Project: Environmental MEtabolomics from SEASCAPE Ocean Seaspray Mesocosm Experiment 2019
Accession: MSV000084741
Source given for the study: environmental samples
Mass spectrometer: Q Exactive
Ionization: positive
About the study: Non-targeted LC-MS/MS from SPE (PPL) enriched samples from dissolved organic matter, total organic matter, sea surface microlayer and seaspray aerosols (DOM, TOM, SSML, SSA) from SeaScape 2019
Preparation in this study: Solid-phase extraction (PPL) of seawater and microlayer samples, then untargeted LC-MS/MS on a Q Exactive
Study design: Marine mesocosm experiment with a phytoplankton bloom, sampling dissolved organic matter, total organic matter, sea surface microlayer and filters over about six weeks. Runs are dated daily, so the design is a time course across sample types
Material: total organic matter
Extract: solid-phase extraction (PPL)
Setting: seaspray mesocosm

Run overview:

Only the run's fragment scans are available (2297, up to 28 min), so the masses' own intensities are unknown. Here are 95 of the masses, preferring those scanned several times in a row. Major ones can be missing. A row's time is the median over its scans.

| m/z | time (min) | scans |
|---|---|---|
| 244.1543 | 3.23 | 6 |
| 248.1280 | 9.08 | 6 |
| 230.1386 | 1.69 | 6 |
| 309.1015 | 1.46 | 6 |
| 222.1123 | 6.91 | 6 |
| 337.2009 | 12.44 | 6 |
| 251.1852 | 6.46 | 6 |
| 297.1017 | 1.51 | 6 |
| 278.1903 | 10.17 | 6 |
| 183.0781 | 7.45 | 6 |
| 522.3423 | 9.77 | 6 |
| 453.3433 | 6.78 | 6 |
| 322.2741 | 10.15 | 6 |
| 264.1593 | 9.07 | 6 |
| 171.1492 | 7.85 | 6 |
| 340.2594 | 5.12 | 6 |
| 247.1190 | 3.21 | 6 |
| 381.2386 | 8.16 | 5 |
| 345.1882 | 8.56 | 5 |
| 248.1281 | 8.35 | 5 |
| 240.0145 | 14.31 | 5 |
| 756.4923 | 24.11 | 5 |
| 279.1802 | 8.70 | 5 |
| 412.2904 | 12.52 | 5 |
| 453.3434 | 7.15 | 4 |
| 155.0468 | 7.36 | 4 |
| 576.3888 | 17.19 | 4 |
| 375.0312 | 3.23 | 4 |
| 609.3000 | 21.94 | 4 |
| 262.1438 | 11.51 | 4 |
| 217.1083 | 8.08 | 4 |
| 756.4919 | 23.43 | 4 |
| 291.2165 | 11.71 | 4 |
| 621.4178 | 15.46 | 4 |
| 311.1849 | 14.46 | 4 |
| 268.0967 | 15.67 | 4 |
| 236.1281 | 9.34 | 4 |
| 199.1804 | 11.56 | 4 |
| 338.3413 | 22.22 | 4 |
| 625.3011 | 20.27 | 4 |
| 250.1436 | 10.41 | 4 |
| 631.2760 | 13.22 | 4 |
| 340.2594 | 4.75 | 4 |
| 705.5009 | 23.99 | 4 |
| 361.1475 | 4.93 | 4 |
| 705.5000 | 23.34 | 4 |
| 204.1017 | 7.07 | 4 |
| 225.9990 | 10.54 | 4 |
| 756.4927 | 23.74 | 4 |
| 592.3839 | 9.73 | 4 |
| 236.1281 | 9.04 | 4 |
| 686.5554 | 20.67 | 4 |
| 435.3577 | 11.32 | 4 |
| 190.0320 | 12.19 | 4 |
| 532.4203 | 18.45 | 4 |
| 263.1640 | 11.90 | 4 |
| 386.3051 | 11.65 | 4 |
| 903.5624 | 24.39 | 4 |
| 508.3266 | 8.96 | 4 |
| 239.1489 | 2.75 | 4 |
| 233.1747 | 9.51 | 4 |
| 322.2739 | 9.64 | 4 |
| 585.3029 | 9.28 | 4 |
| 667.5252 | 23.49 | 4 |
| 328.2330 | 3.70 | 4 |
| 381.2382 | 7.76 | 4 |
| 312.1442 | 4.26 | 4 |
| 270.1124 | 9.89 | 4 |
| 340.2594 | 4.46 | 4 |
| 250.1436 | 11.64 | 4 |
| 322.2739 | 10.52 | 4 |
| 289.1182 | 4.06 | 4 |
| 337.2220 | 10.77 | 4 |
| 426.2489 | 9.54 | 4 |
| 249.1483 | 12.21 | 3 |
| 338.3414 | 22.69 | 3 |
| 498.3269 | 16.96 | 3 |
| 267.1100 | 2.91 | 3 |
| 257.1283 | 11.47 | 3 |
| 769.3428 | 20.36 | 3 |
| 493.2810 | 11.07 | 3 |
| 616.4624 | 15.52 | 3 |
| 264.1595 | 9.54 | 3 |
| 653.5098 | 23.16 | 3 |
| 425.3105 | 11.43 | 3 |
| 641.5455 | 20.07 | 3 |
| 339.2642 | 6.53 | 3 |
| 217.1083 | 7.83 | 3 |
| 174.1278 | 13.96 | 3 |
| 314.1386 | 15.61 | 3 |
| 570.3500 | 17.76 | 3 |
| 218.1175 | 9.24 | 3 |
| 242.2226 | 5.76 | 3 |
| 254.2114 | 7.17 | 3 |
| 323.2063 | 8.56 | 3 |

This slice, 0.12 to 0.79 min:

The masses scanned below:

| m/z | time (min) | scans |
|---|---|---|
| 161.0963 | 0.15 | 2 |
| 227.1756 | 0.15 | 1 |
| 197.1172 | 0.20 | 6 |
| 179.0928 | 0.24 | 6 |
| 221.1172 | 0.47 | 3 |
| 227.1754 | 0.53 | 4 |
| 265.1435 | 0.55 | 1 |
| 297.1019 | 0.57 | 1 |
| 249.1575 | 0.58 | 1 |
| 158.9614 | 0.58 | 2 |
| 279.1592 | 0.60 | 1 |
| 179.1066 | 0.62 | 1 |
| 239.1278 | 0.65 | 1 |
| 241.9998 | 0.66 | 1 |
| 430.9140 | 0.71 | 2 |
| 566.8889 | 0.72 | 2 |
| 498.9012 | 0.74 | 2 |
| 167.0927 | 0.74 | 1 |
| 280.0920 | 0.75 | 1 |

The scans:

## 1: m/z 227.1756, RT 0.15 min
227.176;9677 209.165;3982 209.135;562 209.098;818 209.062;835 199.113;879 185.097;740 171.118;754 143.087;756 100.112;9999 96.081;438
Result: [M+H]+ of C12H22N2O2; best candidate, uncertain: 1,8-diazacyclotetradecane-2,7-dione, O=C1CCCCC(=O)NCCCCCCN1. This scan alone may not settle the call.
Assigned peaks:
  m/z 227.176 C12H23N2O2+ (precursor)
  m/z 209.165 C12H21N2O+ loss of H2O
  m/z 100.112 C6H14N+
  m/z 96.081 C6H10N+
Chance of each structure for C12H22N2O2 [M+H]+:
  59% 1,8-diazacyclotetradecane-2,7-dione, O=C1CCCCC(=O)NCCCCCCN1
  41% not listed

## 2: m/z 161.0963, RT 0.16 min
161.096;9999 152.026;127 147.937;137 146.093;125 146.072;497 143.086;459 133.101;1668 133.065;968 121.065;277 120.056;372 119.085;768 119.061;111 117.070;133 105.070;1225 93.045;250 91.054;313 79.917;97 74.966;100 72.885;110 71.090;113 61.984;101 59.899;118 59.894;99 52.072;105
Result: Ion formula C11H13O+; adduct and structure open. May be an in-source fragment.
Assigned peaks:
  m/z 161.096 C11H13O+ (precursor)
  m/z 146.072 C10H10O+•
  m/z 143.086 C11H11+ loss of H2O
  m/z 133.101 C10H13+ loss of CO
  m/z 133.065 C9H9O+ loss of C2H4
  m/z 121.065 C8H9O+ loss of C3H4
  m/z 120.056 C8H8O+•
  m/z 119.085 C9H11+ loss of C2H2O
  m/z 117.070 C9H9+ loss of C2H4O
  m/z 105.070 C8H9+ loss of C3H4O
  m/z 91.054 C7H7+ loss of C4H6O

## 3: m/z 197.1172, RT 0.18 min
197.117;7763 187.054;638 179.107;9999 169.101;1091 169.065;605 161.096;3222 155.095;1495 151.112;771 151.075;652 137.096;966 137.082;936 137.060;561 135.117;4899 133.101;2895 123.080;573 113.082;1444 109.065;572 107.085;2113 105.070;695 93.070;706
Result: Level 3: C11H16O3 | [M+H]+ | Loliolide or isomer | CC1(C)CC(O)CC2(C)OC(=O)C=C12.
Assigned peaks:
  m/z 197.117 C11H17O3+ (precursor)
  m/z 179.107 C11H15O2+ loss of H2O
  m/z 161.096 C11H13O+ loss of 2 H2O
  m/z 151.112 C10H15O+ loss of CH2O2
  m/z 151.075 C9H11O2+ loss of C2H6O
  m/z 137.096 C9H13O+ loss of C2H4O2
  m/z 137.060 C8H9O2+ loss of C3H8O
  m/z 135.117 C10H15+ loss of CH2O3
  m/z 133.101 C10H13+ loss of CH2O2 + H2O
  m/z 123.080 C8H11O+ loss of C3H6O2
  m/z 109.065 C7H9O+ loss of C4H8O2
  m/z 107.085 C8H11+ loss of C3H6O3
  m/z 105.070 C8H9+ loss of C3H8O3
  m/z 93.070 C7H9+

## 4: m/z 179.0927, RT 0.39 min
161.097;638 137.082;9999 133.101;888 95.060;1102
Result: C8H11N4O+; most likely C8H10N4O as [M+H]+. No structure assigned.
Assigned peaks:
  m/z 137.082 C6H9N4+ loss of C2H2O
  m/z 95.060 C5H7N2+ loss of C3H4N2O

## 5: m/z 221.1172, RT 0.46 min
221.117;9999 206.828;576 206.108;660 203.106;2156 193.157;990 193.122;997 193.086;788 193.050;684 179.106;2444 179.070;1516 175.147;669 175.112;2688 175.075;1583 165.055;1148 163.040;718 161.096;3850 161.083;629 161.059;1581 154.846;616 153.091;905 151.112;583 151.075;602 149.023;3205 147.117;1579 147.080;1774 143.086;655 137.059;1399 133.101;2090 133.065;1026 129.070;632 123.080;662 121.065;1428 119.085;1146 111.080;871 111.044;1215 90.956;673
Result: Ion formula C13H17O3+; adduct and structure open.
Assigned peaks:
  m/z 221.117 C13H17O3+ (precursor)
  m/z 203.106 C13H15O2+ loss of H2O
  m/z 193.122 C12H17O2+ loss of CO
  m/z 193.086 C11H13O3+ loss of C2H4
  m/z 179.106 C11H15O2+ loss of C2H2O
  m/z 179.070 C10H11O3+ loss of C3H6
  m/z 175.112 C12H15O+ loss of CH2O2
  m/z 175.075 C11H11O2+ loss of C2H6O
  m/z 165.055 C9H9O3+ loss of C4H8
  m/z 163.040 C9H7O3+ loss of C4H10
  m/z 161.096 C11H13O+ loss of C2H4O2
  m/z 161.059 C10H9O2+ loss of C3H8O
  m/z 153.091 C9H13O2+ loss of C4H4O
  m/z 151.112 C10H15O+ loss of C3H2O2
  m/z 151.075 C9H11O2+ loss of C4H6O
  m/z 149.023 C8H5O3+ loss of C5H12
  m/z 147.117 C11H15+ loss of C2H2O3
  m/z 147.080 C10H11O+ loss of C3H6O2
  m/z 143.086 C11H11+ loss of C2H6O3
  m/z 137.059 C8H9O2+ loss of C5H8O
  m/z 133.101 C10H13+ loss of C3H4O3
  m/z 133.065 C9H9O+ loss of C4H8O2
  m/z 129.070 C10H9+ loss of C3H8O3
  m/z 123.080 C8H11O+ loss of C5H6O2
  m/z 121.065 C8H9O+
  m/z 119.085 C9H11+
  m/z 111.080 C7H11O+
  m/z 111.044 C6H7O2+

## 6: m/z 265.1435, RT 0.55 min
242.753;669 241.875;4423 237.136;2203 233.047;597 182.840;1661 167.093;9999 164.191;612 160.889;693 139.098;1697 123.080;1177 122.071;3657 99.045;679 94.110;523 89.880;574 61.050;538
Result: Ion formula probably C15H21O4+. This scan alone may not settle the call. Much of the strong signal is not assigned to this ion.

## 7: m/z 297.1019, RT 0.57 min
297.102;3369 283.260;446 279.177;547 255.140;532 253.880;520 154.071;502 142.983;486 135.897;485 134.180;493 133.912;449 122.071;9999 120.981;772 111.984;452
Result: Ion formula probably C12H17N4O3S+. This scan alone may not settle the call.
Assigned peaks:
  m/z 297.102 C12H17N4O3S+ (precursor)
  m/z 122.071 C6H8N3+
  m/z 111.984 C4H2NOS+

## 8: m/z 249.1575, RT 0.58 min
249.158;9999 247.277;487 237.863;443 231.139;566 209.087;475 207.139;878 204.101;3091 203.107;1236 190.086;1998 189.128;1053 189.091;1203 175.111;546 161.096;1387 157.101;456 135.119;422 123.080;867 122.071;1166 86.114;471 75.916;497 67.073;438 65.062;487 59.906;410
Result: Ion formula C12H22N2NaO2+; adduct and structure open. This ion alone may not settle the call.

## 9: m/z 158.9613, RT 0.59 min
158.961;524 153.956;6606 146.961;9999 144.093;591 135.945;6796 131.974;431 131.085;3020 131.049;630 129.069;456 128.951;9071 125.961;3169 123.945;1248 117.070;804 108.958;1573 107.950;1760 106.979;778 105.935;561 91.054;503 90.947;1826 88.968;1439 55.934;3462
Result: Reads as salt cluster ion.

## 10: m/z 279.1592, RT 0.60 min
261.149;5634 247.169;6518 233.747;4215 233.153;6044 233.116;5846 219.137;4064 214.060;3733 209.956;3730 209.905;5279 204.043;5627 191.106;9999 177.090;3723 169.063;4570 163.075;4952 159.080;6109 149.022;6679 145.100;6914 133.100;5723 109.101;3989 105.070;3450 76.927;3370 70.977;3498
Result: Ion formula C16H23O4+; adduct and structure open.
Assigned peaks:
  m/z 261.149 C16H21O3+ loss of H2O
  m/z 233.153 C15H21O2+ loss of CH2O2
  m/z 219.137 C14H19O2+ loss of C2H4O2
  m/z 191.106 C12H15O2+ loss of C4H8O2
  m/z 177.090 C11H13O2+
  m/z 163.075 C10H11O2+
  m/z 159.080 C11H11O+
  m/z 149.022 C8H5O3+
  m/z 145.100 C11H13+
  m/z 109.101 C8H13+
  m/z 105.070 C8H9+
Chance of each structure for C16H22O4 [M+H]+:
  12% CC(C)(Cc1cccc(CC(C)(C)C(=O)O)c1)C(=O)O
  10% Pestaloficiol F, CC(C)=CCC12OC1C(O)CC1=C2OC(C)(C)CC1=O
  4% COC1=COC=C2CC(C)(C)C(CC(C)(C)C(=O)O)=C21
  74% not listed

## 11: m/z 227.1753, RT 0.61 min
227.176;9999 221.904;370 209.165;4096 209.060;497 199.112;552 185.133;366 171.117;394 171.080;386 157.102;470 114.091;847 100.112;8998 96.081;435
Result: C12H23N2O2+; most likely C12H22N2O2 as [M+H]+. No structure assigned. This scan alone may not settle the call.
Assigned peaks:
  m/z 227.176 C12H23N2O2+ (precursor)
  m/z 209.165 C12H21N2O+ loss of H2O
  m/z 114.091 C6H12NO+
  m/z 100.112 C6H14N+
  m/z 96.081 C6H10N+
Chance of each structure for C12H22N2O2 [M+H]+:
  38% 1,8-diazacyclotetradeca-7,14-diene-7,14-diol, OC1=NCCCCCC(O)=NCCCCC1
  10% 1,8-diazacyclotetradecane-2,7-dione, O=C1CCCCC(=O)NCCCCCCN1
  5% 6-(3,4,5,6-tetrahydro-2H-azepin-7-ylamino)hexanoic acid, O=C(O)CCCCCNC1=NCCCCC1
  47% not listed

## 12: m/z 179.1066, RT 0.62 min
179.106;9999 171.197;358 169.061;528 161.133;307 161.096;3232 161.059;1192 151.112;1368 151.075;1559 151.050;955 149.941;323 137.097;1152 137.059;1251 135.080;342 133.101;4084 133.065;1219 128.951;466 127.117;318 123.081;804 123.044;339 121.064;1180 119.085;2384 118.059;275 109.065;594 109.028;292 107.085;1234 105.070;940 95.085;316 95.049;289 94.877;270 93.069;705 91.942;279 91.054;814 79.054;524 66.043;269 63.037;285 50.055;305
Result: Ion formula C11H15O2+; adduct and structure open.
Assigned peaks:
  m/z 179.106 C11H15O2+ (precursor)
  m/z 161.096 C11H13O+ loss of H2O
  m/z 151.112 C10H15O+ loss of CO
  m/z 151.075 C9H11O2+ loss of C2H4
  m/z 137.097 C9H13O+ loss of C2H2O
  m/z 137.059 C8H9O2+ loss of C3H6
  m/z 135.080 C9H11O+ loss of C2H4O
  m/z 133.101 C10H13+ loss of CH2O2
  m/z 133.065 C9H9O+ loss of C2H6O
  m/z 123.081 C8H11O+ loss of C3H4O
  m/z 123.044 C7H7O2+ loss of C4H8
  m/z 121.064 C8H9O+ loss of C3H6O
  m/z 119.085 C9H11+ loss of C2H4O2
  m/z 109.065 C7H9O+ loss of C4H6O
  m/z 109.028 C6H5O2+ loss of C5H10
  m/z 107.085 C8H11+ loss of C3H4O2
  m/z 105.070 C8H9+ loss of C3H6O2
  m/z 95.085 C7H11+ loss of C4H4O2
  m/z 95.049 C6H7O+ loss of C5H8O
  m/z 93.069 C7H9+ loss of C4H6O2
  m/z 91.054 C7H7+ loss of C4H8O2
  m/z 79.054 C6H7+

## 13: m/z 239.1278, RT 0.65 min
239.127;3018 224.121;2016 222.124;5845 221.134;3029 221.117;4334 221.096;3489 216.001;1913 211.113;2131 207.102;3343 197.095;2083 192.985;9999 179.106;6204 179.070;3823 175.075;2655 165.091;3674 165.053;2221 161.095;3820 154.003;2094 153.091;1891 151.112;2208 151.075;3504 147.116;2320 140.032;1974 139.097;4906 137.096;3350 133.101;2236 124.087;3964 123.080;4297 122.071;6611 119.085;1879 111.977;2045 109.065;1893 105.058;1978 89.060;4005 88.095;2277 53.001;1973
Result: Ion formula probably C13H19O4+.

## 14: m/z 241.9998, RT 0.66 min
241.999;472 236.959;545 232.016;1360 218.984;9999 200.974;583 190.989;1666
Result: Reads as inorganic or metal-containing ion.

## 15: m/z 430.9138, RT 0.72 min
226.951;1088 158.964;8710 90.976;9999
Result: Reads as salt cluster ion.

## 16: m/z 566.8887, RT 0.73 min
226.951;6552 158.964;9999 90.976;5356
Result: Reads as salt cluster ion.

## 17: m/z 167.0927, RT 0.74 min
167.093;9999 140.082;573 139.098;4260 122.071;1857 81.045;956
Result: C7H11N4O+; most likely C7H10N4O as [M+H]+. No structure assigned.
Assigned peaks:
  m/z 167.093 C7H11N4O+ (precursor)
  m/z 140.082 C6H10N3O+ loss of HCN
  m/z 139.098 C6H11N4+ loss of CO
  m/z 122.071 C6H8N3+ loss of CH3NO
  m/z 81.045 C4H5N2+ loss of C3H6N2O
Chance of each structure for C7H10N4O [M+H]+:
  38% 4-amino-5-formamidomethyl-2-methylpyrimidine, Cc1ncc(CNC=O)c(N)n1
  62% not listed

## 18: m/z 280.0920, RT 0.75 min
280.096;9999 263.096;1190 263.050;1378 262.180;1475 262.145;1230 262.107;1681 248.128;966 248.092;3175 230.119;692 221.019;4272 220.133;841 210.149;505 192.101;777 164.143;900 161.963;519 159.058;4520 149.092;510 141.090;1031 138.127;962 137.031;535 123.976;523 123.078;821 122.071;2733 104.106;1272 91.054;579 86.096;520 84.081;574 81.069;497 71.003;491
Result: Ion formula probably C8H20NNaO6P+.

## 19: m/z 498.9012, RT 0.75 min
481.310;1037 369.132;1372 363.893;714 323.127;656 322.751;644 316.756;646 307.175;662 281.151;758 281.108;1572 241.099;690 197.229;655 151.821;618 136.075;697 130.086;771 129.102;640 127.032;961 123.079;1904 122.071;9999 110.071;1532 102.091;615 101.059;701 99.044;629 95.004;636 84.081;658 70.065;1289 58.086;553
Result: Reads as salt cluster ion. This scan alone may not settle the call.

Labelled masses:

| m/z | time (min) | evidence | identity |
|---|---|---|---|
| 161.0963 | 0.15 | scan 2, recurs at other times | C11H13O+ (perhaps background, or a peak's tail) |
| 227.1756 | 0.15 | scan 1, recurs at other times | tentatively 1,8-diazacyclotetradecane-2,7-dione, C12H22N2O2 [M+H]+, usually a lab contaminant (perhaps background, or a peak's tail) |
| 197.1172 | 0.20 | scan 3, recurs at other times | tentatively Loliolide or an isomer, C11H16O3 [M+H]+ (perhaps background, or a peak's tail) |
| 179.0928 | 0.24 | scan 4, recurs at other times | probably C8H10N4O [M+H]+ (perhaps background, or a peak's tail) |
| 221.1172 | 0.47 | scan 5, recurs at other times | C13H17O3+ (perhaps background, or a peak's tail) |
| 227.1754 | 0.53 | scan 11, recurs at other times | probably C12H22N2O2 [M+H]+ (perhaps background, or a peak's tail) |
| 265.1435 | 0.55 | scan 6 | tentatively C15H21O4+ (the spectrum may be mixed) |
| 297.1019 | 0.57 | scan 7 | tentatively C12H17N4O3S+ |
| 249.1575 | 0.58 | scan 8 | probably C12H22N2NaO2+ |
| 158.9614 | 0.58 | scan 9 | probably a salt cluster ion |
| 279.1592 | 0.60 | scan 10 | C16H23O4+ |
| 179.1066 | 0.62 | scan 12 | C11H15O2+ |
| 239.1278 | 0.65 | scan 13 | tentatively C13H19O4+ |
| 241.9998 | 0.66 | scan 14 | probably an inorganic or metal-containing ion |
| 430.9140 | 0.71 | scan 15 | probably a salt cluster ion |
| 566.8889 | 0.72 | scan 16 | probably a salt cluster ion |
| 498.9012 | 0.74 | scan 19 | probably a salt cluster ion |
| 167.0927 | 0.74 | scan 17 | probably C7H10N4O [M+H]+ |
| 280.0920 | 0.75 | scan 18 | tentatively C8H20NNaO6P+ |